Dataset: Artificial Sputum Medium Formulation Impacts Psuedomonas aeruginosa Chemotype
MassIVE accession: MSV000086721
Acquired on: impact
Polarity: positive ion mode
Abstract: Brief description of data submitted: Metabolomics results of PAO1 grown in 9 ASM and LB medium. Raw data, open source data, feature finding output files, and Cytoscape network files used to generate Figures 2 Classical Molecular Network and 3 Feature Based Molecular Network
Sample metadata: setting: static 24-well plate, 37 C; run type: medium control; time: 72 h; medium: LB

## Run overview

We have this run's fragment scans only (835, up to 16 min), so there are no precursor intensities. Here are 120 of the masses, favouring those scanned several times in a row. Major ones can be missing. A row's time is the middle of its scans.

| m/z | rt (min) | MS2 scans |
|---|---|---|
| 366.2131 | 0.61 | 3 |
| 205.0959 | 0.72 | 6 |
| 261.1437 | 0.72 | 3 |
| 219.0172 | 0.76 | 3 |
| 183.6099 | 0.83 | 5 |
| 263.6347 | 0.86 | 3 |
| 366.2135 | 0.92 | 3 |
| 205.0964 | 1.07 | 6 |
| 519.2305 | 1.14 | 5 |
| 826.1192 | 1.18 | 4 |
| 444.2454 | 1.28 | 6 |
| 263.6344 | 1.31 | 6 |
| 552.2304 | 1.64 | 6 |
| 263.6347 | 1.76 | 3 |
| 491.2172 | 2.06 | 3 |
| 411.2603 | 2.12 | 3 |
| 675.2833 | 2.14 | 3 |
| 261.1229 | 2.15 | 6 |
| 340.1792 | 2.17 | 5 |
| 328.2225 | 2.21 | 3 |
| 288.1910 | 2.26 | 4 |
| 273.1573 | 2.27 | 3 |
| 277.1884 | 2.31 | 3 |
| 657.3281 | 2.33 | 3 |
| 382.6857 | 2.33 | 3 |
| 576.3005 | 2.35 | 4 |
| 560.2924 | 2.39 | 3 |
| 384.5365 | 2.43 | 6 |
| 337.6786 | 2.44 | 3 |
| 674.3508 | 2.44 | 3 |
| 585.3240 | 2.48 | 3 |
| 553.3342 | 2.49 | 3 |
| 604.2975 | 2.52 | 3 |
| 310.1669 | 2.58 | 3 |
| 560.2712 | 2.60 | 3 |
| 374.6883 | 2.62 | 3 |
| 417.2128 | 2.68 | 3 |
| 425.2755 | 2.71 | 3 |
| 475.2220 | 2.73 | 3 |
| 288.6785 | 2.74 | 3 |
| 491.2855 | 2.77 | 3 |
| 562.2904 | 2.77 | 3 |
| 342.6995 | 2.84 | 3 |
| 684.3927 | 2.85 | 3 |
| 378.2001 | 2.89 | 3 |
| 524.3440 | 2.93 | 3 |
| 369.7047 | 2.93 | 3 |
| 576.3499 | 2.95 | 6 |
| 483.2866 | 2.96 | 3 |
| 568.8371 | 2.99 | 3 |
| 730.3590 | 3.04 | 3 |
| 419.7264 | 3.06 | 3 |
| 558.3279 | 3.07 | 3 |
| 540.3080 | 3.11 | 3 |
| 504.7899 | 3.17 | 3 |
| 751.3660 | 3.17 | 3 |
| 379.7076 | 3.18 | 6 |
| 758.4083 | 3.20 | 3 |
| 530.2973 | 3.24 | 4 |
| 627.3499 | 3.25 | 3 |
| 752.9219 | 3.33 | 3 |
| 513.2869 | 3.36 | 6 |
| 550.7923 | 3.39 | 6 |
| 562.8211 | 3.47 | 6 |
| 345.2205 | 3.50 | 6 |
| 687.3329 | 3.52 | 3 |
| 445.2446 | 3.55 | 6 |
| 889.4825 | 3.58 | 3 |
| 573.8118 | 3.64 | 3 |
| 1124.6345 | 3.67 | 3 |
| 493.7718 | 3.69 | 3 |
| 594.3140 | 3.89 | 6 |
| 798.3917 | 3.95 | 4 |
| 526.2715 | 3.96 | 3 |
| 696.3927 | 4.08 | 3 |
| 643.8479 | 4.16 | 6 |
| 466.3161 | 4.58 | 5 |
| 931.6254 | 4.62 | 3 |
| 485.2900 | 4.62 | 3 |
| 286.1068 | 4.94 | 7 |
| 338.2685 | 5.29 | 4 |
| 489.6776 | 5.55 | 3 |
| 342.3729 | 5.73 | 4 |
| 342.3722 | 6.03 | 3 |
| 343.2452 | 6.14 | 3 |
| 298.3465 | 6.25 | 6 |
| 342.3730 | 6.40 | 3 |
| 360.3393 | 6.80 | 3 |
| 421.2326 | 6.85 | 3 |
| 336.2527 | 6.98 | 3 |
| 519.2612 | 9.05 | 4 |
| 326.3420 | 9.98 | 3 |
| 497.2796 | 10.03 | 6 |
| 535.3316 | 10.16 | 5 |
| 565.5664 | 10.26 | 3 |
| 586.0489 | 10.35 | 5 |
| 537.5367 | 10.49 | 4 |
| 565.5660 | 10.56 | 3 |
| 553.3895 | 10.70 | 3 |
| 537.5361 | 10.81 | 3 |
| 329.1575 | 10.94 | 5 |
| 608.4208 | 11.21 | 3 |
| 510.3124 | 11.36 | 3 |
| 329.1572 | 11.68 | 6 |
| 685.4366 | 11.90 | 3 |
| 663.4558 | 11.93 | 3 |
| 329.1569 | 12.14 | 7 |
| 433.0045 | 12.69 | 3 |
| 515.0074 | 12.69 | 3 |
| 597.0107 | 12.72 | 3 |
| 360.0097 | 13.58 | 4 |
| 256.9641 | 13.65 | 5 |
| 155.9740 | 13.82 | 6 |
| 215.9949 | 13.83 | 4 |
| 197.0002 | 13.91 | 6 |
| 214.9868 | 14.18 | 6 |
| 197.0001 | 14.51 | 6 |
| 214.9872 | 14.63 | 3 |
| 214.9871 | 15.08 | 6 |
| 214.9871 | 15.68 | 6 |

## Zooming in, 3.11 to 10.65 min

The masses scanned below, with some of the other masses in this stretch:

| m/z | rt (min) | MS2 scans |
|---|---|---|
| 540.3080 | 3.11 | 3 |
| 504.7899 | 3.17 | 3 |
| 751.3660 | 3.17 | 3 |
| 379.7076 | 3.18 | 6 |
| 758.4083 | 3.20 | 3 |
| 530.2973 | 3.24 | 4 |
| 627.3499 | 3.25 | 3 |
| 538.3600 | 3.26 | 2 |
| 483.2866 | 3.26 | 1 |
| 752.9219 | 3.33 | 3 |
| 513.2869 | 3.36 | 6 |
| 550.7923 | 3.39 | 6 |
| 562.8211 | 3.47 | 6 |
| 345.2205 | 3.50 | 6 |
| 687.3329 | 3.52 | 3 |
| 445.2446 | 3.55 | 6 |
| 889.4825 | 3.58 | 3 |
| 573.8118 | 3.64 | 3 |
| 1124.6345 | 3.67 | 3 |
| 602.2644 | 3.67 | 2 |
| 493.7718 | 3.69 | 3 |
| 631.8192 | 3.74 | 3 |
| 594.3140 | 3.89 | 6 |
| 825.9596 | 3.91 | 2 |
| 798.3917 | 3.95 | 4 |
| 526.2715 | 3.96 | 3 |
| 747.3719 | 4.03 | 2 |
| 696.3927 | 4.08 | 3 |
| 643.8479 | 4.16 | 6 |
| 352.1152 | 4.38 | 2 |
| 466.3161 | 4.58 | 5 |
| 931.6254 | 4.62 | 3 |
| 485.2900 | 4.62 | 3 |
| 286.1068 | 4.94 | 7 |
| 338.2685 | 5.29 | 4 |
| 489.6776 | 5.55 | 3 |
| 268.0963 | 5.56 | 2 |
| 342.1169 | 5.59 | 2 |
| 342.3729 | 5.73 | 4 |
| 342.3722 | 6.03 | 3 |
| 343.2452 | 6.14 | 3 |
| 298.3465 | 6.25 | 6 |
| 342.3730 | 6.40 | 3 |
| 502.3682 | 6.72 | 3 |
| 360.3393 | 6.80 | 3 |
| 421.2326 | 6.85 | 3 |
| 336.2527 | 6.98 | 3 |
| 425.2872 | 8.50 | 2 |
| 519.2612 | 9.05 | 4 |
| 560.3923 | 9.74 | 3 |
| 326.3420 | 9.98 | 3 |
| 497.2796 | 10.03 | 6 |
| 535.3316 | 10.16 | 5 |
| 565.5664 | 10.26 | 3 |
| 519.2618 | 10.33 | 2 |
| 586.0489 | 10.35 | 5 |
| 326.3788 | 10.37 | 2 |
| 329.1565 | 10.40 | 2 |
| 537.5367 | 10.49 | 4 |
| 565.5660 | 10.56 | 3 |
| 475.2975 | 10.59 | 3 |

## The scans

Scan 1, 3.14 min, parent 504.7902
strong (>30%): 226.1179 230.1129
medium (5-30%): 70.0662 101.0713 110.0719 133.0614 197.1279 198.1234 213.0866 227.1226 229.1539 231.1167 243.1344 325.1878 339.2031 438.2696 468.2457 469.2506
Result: By mass alone: 101.0713 C4H9N2O+, 70.0662 C4H8N+. Possible markers: 70.0662 (proline immonium).

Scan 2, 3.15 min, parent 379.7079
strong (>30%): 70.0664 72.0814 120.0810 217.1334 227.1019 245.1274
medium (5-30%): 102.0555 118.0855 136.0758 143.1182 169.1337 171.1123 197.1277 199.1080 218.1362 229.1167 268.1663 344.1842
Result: By mass alone: 120.0810 C8H10N+, 118.0855 C5H12NO2+, 102.0555 C4H8NO2+, 72.0814 C4H10N+. Possible markers: 120.0810 (phenylalanine immonium).

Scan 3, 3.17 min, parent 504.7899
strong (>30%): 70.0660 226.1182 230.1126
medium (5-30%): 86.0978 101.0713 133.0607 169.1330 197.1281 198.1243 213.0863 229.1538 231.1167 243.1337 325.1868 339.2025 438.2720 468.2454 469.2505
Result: By mass alone: 101.0713 C4H9N2O+, 70.0660 C4H8N+. Possible markers: 70.0660 (proline immonium).

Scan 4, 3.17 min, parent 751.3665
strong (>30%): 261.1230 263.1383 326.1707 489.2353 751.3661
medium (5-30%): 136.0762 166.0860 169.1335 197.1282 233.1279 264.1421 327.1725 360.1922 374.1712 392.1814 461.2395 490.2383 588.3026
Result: [M+H]+ of C38H50N6O10; probably CC(C)C(NC(=O)C1CCCN1C(=O)C(N)Cc1ccc(O)cc1)C(=O)NC(CCC(=O)O)C(=O)N1CCCC1C(=O)NC(Cc1ccccc1)C(=O)O or a near isomer. (p = 0.78). Likely class: Carboxylic acids and derivatives.
Assigned peaks:
  136.0762 = C8H10NO+
  166.0860 = C9H12NO2+
  169.1335 = C9H17N2O+
  197.1282 = C10H17N2O2+
  233.1279 = C13H17N2O2+
  261.1230 = C14H17N2O3+
  263.1383 = C14H19N2O3+
  326.1707 = C15H24N3O5+
  392.1814 = C19H26N3O6+
  751.3661 = C38H51N6O10+ precursor

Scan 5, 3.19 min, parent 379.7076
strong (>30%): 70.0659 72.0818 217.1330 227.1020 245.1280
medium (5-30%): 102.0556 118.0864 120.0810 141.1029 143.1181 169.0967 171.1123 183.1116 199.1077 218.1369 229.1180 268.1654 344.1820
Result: By mass alone: 141.1029 C7H13N2O+, 120.0810 C8H10N+, 118.0864 C5H12NO2+, 102.0556 C4H8NO2+, 72.0818 C4H10N+, 70.0659 C4H8N+. Possible markers: 120.0810 (phenylalanine immonium), 70.0659 (proline immonium).

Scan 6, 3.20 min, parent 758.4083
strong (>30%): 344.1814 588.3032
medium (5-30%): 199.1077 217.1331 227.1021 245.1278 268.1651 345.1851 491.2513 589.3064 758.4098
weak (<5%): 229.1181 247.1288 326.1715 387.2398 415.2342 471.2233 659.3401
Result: Likely formula C37H55N7O10 ([M+H]+, ion C37H56N7O10+). (p = 0.88). Likely class: Carboxylic acids and derivatives.
Ranked candidates for C37H55N7O10 [M+H]+:
  CC(NC(=O)C(N)C(C)C)C(=O)N1CCCC1C(=O)NC(Cc1ccccc1)C(=O)N1CCCC1C(=O)NC(CCC(=O)O)C(=O)NC(C(=O)O)C(C)C (in silico): 0.22
  other: 0.78
Assigned peaks:
  199.1077 = C9H15N2O3+
  217.1331 = C13H17N2O+
  245.1278 = C14H17N2O2+
  268.1651 = C13H22N3O3+
  758.4098 = C37H56N7O10+ precursor

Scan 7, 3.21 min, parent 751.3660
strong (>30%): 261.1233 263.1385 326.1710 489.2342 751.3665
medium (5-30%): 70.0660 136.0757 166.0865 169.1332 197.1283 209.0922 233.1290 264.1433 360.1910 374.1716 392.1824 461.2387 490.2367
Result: [M+H]+ of C38H50N6O10; probably CC(C)C(NC(=O)C1CCCN1C(=O)C(N)Cc1ccc(O)cc1)C(=O)NC(CCC(=O)O)C(=O)N1CCCC1C(=O)NC(Cc1ccccc1)C(=O)O or a near isomer. (p = 0.77). Likely class: Carboxylic acids and derivatives.
Assigned peaks:
  70.0660 = C4H8N+
  136.0757 = C8H10NO+
  166.0865 = C9H12NO2+
  169.1332 = C9H17N2O+
  197.1283 = C10H17N2O2+
  209.0922 = C10H13N2O3+
  233.1290 = C13H17N2O2+
  261.1233 = C14H17N2O3+
  263.1385 = C14H19N2O3+
  326.1710 = C15H24N3O5+
  360.1910 = C19H26N3O4+
  751.3665 = C38H51N6O10+ precursor

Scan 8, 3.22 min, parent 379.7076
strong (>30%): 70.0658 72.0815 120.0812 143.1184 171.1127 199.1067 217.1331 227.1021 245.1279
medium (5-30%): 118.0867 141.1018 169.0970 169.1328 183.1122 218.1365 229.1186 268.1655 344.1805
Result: By mass alone: 143.1184 C7H15N2O+, 120.0812 C8H10N+, 118.0867 C5H12NO2+, 72.0815 C4H10N+, 70.0658 C4H8N+. Possible markers: 120.0812 (phenylalanine immonium), 70.0658 (proline immonium).

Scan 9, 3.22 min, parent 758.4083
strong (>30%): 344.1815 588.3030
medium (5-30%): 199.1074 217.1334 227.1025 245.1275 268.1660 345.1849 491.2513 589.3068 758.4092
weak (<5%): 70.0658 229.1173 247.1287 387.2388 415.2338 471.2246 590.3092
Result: Likely formula C37H55N7O10 ([M+H]+, ion C37H56N7O10+). (p = 0.88). Likely class: Carboxylic acids and derivatives.
Ranked candidates for C37H55N7O10 [M+H]+:
  CC(NC(=O)C(N)C(C)C)C(=O)N1CCCC1C(=O)NC(Cc1ccccc1)C(=O)N1CCCC1C(=O)NC(CCC(=O)O)C(=O)NC(C(=O)O)C(C)C (in silico): 0.22
  other: 0.78
Assigned peaks:
  199.1074 = C9H15N2O3+
  217.1334 = C13H17N2O+
  245.1275 = C14H17N2O2+
  268.1660 = C13H22N3O3+
  758.4092 = C37H56N7O10+ precursor

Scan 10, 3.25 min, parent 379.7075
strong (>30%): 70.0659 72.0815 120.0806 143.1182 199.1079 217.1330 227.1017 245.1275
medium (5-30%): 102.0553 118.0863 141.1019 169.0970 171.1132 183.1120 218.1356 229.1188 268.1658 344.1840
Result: By mass alone: 120.0806 C8H10N+, 118.0863 C5H12NO2+, 102.0553 C4H8NO2+, 72.0815 C4H10N+, 70.0659 C4H8N+. Possible markers: 120.0806 (phenylalanine immonium), 70.0659 (proline immonium).

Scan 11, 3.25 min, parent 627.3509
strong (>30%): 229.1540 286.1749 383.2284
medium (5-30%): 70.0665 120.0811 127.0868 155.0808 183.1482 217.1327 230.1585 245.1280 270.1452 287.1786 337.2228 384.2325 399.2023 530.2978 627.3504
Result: [M+H]+ of C32H46N6O7; probably Isoleucine, L-prolyl-phenylalanyl-prolylglycyl-prolyl-, CCC(C)C(NC(=O)C1CCCN1C(=O)CNC(=O)C1CCCN1C(=O)C(Cc1ccccc1)NC(=O)C1CCCN1)C(=O)O or a near isomer. (p = 0.70). Likely class: Polypeptides.
Assigned peaks:
  120.0811 = C8H10N+
  127.0868 = C6H11N2O+
  155.0808 = C7H11N2O2+
  183.1482 = C10H19N2O+
  217.1327 = C13H17N2O+
  229.1540 = C11H21N2O3+
  245.1280 = C14H17N2O2+
  270.1452 = C12H20N3O4+
  286.1749 = C13H24N3O4+
  383.2284 = C18H31N4O5+
  399.2023 = C21H27N4O4+
  530.2978 = C27H40N5O6+ (loss of C5H7NO)
  627.3504 = C32H47N6O7+ precursor

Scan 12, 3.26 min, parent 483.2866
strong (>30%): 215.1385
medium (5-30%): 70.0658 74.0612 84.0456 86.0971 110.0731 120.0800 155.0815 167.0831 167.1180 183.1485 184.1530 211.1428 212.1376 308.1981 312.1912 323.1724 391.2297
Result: By mass alone: 86.0971 C5H12N+, 74.0612 C3H8NO+, 70.0658 C4H8N+. Possible markers: 70.0658 (proline immonium). Ranked ion formulas (unconfirmed): C25H43N2O5S+ 0.13.

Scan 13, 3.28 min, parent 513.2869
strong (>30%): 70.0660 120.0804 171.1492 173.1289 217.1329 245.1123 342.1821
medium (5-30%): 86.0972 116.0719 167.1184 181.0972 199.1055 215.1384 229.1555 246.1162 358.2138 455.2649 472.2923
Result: By mass alone: 167.1184 C9H15N2O+, 120.0804 C8H10N+, 86.0972 C5H12N+, 70.0660 C4H8N+. Possible markers: 120.0804 (phenylalanine immonium), 86.0972 (leucine or isoleucine immonium), 70.0660 (proline immonium).

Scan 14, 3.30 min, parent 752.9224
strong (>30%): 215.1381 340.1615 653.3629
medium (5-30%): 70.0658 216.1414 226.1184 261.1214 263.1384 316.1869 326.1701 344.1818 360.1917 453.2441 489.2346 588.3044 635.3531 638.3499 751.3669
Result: By mass alone: 70.0658 C4H8N+. Possible markers: 70.0658 (proline immonium).

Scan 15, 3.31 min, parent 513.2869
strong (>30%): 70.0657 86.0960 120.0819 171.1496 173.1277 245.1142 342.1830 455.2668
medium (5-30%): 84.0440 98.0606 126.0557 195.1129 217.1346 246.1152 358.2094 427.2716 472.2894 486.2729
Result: By mass alone: 126.0557 C6H8NO2+, 98.0606 C5H8NO+, 86.0960 C5H12N+, 84.0440 C4H6NO+, 70.0657 C4H8N+. Possible markers: 86.0960 (leucine or isoleucine immonium), 70.0657 (proline immonium).

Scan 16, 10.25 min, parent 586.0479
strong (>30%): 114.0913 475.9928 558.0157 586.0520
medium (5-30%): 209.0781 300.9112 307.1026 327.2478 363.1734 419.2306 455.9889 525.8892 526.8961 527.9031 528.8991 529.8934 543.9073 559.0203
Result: Losses from the precursor: C2H4 to 558.0157.

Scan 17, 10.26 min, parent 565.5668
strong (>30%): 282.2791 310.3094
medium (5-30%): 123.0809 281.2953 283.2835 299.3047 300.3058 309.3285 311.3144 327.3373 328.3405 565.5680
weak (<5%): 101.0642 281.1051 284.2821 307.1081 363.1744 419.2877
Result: [M+H]+ of C36H72N2O2; probably N-[2-(hexadecanoylamino)ethyl]octadecanamide, CCCCCCCCCCCCCCCCCC(=O)NCCNC(=O)CCCCCCCCCCCCCCC or a near isomer. (p = 0.72).
Assigned peaks:
  123.0809 = C8H11O+
  281.2953 = C18H37N2+
  282.2791 = C18H36NO+
  299.3047 = C18H39N2O+
  310.3094 = C20H40NO+
  327.3373 = C20H43N2O+
  565.5680 = C36H73N2O2+ precursor

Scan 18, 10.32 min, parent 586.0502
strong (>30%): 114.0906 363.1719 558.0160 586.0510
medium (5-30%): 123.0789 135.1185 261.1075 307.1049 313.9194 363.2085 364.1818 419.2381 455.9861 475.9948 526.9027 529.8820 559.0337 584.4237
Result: Losses from the precursor: C2H4 to 558.0160.

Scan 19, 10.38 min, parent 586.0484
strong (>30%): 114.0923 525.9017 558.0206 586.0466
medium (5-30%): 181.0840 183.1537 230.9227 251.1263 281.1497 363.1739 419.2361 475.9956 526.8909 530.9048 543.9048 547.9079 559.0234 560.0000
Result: Losses from the precursor: C2H4 to 558.0206. By mass alone: 114.0923 C6H12NO+.

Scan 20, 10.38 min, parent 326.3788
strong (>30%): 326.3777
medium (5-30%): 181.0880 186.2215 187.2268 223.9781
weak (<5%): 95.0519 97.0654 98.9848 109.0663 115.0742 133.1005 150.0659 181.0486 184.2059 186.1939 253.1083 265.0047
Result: [M]+ of C22H48N; probably Didecyl-dimethylammonium, CCCCCCCCCC[N+](C)(C)CCCCCCCCCC or a near isomer.

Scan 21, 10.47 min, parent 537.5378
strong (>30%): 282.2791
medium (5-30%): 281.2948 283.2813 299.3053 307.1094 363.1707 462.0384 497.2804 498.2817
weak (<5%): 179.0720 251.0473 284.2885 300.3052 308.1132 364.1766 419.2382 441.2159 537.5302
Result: Tentatively N-[2-(hexadecanoylamino)ethyl]hexadecanamide, CCCCCCCCCCCCCCCC(=O)NCCNC(=O)CCCCCCCCCCCCCCC or a related isomer (C34H68N2O2, [M+H]+). (p = 0.67). Likely class: Fatty Acyls.
Assigned peaks:
  281.2948 = C18H37N2+
  282.2791 = C18H36NO+
  299.3053 = C18H39N2O+
  537.5302 = C34H69N2O2+ precursor

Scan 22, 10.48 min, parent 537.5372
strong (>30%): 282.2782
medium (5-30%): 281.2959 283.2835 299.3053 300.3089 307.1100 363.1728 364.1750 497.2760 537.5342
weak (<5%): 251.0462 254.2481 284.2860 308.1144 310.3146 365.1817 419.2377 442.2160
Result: Tentatively N-[2-(hexadecanoylamino)ethyl]hexadecanamide, CCCCCCCCCCCCCCCC(=O)NCCNC(=O)CCCCCCCCCCCCCCC or a related isomer (C34H68N2O2, [M+H]+). (p = 0.67). Likely class: Fatty Acyls. A better scan would help confirm this.
Assigned peaks:
  281.2959 = C18H37N2+
  282.2782 = C18H36NO+
  299.3053 = C18H39N2O+
  537.5342 = C34H69N2O2+ precursor

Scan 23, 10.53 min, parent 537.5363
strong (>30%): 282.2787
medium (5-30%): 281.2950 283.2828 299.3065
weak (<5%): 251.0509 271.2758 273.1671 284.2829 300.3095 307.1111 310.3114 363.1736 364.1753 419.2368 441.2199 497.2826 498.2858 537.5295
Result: Tentatively N-[2-(hexadecanoylamino)ethyl]hexadecanamide, CCCCCCCCCCCCCCCC(=O)NCCNC(=O)CCCCCCCCCCCCCCC or a related isomer (C34H68N2O2, [M+H]+). (p = 0.67). Likely class: Fatty Acyls.
Assigned peaks:
  281.2950 = C18H37N2+
  282.2787 = C18H36NO+
  299.3065 = C18H39N2O+
  537.5295 = C34H69N2O2+ precursor

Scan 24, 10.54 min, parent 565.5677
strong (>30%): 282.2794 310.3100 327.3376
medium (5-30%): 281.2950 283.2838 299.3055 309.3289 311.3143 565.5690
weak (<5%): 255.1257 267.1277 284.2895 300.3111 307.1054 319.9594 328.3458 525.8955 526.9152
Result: [M+H]+ of C36H72N2O2; probably N-[2-(hexadecanoylamino)ethyl]octadecanamide, CCCCCCCCCCCCCCCCCC(=O)NCCNC(=O)CCCCCCCCCCCCCCC or a near isomer. (p = 0.73). Likely class: Fatty Acyls.
Assigned peaks:
  281.2950 = C18H37N2+
  282.2794 = C18H36NO+
  299.3055 = C18H39N2O+
  310.3100 = C20H40NO+
  327.3376 = C20H43N2O+
  565.5690 = C36H73N2O2+ precursor

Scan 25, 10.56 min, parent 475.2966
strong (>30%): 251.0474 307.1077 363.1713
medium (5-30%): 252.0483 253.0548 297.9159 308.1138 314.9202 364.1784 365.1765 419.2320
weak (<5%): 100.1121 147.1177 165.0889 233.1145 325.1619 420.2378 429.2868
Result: Likely formula C28H43O4P ([M+H]+, ion C28H44O4P+). (p = 0.89). Likely class: Organic phosphoric acids and derivatives.
Assigned peaks:
  147.1177 = C11H15+
  307.1077 = C16H20O4P+
  363.1713 = C20H28O4P+
  419.2320 = C24H36O4P+ (loss of C4H8)

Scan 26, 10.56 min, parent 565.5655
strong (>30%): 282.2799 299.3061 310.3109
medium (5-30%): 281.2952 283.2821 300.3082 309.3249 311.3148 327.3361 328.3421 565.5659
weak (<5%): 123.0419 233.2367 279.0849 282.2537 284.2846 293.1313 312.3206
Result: [M+H]+ of C36H72N2O2; probably N-[2-(hexadecanoylamino)ethyl]octadecanamide, CCCCCCCCCCCCCCCCCC(=O)NCCNC(=O)CCCCCCCCCCCCCCC or a near isomer. (p = 0.72).
Assigned peaks:
  281.2952 = C18H37N2+
  282.2799 = C18H36NO+
  299.3061 = C18H39N2O+
  309.3249 = C20H41N2+
  310.3109 = C20H40NO+
  327.3361 = C20H43N2O+
  565.5659 = C36H73N2O2+ precursor

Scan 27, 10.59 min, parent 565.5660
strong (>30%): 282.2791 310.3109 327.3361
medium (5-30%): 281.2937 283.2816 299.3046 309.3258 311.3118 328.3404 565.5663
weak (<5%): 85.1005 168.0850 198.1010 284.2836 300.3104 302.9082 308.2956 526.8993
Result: [M+H]+ of C36H72N2O2; probably N-[2-(hexadecanoylamino)ethyl]octadecanamide, CCCCCCCCCCCCCCCCCC(=O)NCCNC(=O)CCCCCCCCCCCCCCC or a near isomer. (p = 0.73). Likely class: Fatty Acyls.
Assigned peaks:
  281.2937 = C18H37N2+
  282.2791 = C18H36NO+
  299.3046 = C18H39N2O+
  309.3258 = C20H41N2+
  310.3109 = C20H40NO+
  327.3361 = C20H43N2O+
  565.5663 = C36H73N2O2+ precursor

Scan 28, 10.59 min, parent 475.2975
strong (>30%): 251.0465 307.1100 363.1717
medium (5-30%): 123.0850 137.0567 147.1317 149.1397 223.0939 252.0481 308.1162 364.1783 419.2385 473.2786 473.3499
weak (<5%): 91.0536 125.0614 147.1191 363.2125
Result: Likely formula C28H43O4P ([M+H]+, ion C28H44O4P+). (p = 0.87). Likely class: Organic phosphoric acids and derivatives.
Assigned peaks:
  91.0536 = C7H7+
  251.0465 = C12H12O4P+
  307.1100 = C16H20O4P+
  363.1717 = C20H28O4P+

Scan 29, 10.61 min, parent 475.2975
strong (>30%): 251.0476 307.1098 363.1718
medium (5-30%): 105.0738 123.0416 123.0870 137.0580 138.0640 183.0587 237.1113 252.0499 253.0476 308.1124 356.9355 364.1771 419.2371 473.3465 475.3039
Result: [M+H]+ of C28H43O4P; best candidate, uncertain: bis(2,4-ditert-butylphenyl) hydrogen phosphate, CC(C)(C)c1ccc(OP(=O)(O)Oc2ccc(C(C)(C)C)cc2C(C)(C)C)c(C(C)(C)C)c1. (p = 0.66). Likely class: Organic phosphoric acids and derivatives.
Ranked candidates for C28H43O4P [M+H]+:
  bis(2,4-ditert-butylphenyl) hydrogen phosphate, CC(C)(C)c1ccc(OP(=O)(O)Oc2ccc(C(C)(C)C)cc2C(C)(C)C)c(C(C)(C)C)c1: 0.66
  other: 0.34
Assigned peaks:
  307.1098 = C16H20O4P+
  363.1718 = C20H28O4P+
  419.2371 = C24H36O4P+ (loss of C4H8)

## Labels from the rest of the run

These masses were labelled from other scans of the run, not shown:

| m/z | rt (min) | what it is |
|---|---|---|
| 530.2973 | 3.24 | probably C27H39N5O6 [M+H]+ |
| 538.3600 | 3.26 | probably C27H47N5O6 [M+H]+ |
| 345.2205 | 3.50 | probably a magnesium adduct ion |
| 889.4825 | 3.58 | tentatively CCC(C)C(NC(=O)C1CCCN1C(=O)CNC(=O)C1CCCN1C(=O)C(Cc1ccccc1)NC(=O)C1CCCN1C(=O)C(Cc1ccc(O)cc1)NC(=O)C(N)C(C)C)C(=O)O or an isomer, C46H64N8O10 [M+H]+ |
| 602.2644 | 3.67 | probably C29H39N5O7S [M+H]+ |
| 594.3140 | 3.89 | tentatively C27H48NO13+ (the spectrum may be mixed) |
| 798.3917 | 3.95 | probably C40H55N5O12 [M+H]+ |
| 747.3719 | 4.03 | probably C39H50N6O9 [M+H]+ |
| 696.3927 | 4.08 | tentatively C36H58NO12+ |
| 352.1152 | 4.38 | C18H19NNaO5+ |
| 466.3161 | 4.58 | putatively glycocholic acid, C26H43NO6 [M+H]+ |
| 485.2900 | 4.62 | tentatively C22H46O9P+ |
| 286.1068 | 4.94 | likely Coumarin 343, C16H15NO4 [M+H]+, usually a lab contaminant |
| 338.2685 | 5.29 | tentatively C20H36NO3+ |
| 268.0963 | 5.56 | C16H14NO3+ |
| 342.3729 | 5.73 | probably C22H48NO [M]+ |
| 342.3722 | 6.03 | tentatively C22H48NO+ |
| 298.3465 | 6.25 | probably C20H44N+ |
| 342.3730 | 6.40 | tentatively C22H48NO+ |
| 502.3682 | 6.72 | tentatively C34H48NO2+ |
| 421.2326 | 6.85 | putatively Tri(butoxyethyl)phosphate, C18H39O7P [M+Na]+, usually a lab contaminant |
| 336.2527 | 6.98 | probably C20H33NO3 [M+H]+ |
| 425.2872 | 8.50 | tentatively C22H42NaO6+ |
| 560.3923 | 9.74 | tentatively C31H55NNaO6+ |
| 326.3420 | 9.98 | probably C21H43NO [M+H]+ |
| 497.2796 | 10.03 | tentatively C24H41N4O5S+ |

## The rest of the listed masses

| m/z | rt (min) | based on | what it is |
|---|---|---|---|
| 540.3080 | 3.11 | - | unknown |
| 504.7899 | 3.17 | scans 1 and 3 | unknown |
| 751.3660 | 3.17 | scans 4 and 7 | likely CC(C)C(NC(=O)C1CCCN1C(=O)C(N)Cc1ccc(O)cc1)C(=O)NC(CCC(=O)O)C(=O)N1CCCC1C(=O)NC(Cc1ccccc1)C(=O)O or an isomer, C38H50N6O10 [M+H]+ |
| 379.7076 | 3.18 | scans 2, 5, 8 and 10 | unknown |
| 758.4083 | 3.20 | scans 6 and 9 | probably C37H55N7O10 [M+H]+ |
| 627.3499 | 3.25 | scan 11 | likely Isoleucine, L-prolyl-phenylalanyl-prolylglycyl-prolyl- or an isomer, C32H46N6O7 [M+H]+ |
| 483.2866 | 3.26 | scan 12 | unknown |
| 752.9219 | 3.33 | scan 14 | unknown |
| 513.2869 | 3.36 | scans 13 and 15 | unknown |
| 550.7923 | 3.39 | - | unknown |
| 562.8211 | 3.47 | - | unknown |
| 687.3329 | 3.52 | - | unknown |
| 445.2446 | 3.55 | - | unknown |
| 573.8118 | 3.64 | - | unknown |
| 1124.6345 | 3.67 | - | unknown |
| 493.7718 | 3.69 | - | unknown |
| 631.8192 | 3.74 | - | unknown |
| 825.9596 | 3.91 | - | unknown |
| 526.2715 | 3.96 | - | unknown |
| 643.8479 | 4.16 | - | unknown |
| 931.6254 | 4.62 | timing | probably [2M+H]+ of the molecule that gives 466.3161 (putatively glycocholic acid) |
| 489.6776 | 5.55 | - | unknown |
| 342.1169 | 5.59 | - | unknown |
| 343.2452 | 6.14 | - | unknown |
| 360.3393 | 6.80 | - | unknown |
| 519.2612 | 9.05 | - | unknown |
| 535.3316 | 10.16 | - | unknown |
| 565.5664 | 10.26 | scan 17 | likely N-[2-(hexadecanoylamino)ethyl]octadecanamide or an isomer, C36H72N2O2 [M+H]+, usually a lab contaminant |
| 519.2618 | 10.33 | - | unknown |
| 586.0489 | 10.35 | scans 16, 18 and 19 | unknown |
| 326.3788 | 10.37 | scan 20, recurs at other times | likely Didecyl-dimethylammonium or an isomer, C22H48N [M]+, usually a lab contaminant (perhaps background, or a peak's tail) |
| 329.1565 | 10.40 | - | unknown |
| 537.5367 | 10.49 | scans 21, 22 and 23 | tentatively N-[2-(hexadecanoylamino)ethyl]hexadecanamide or an isomer, C34H68N2O2 [M+H]+, usually a lab contaminant |
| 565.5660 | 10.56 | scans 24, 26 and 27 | likely N-[2-(hexadecanoylamino)ethyl]octadecanamide or an isomer, C36H72N2O2 [M+H]+, usually a lab contaminant |
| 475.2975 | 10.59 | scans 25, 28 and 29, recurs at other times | tentatively bis(2,4-ditert-butylphenyl) hydrogen phosphate, C28H43O4P [M+H]+, usually a lab contaminant (perhaps background, or a peak's tail) |

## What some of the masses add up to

- At 4.58 min, 2 masses probably come from one molecule, putatively glycocholic acid (C26H43NO6): 466.3161 [M+H]+ and 931.6254 [2M+H]+.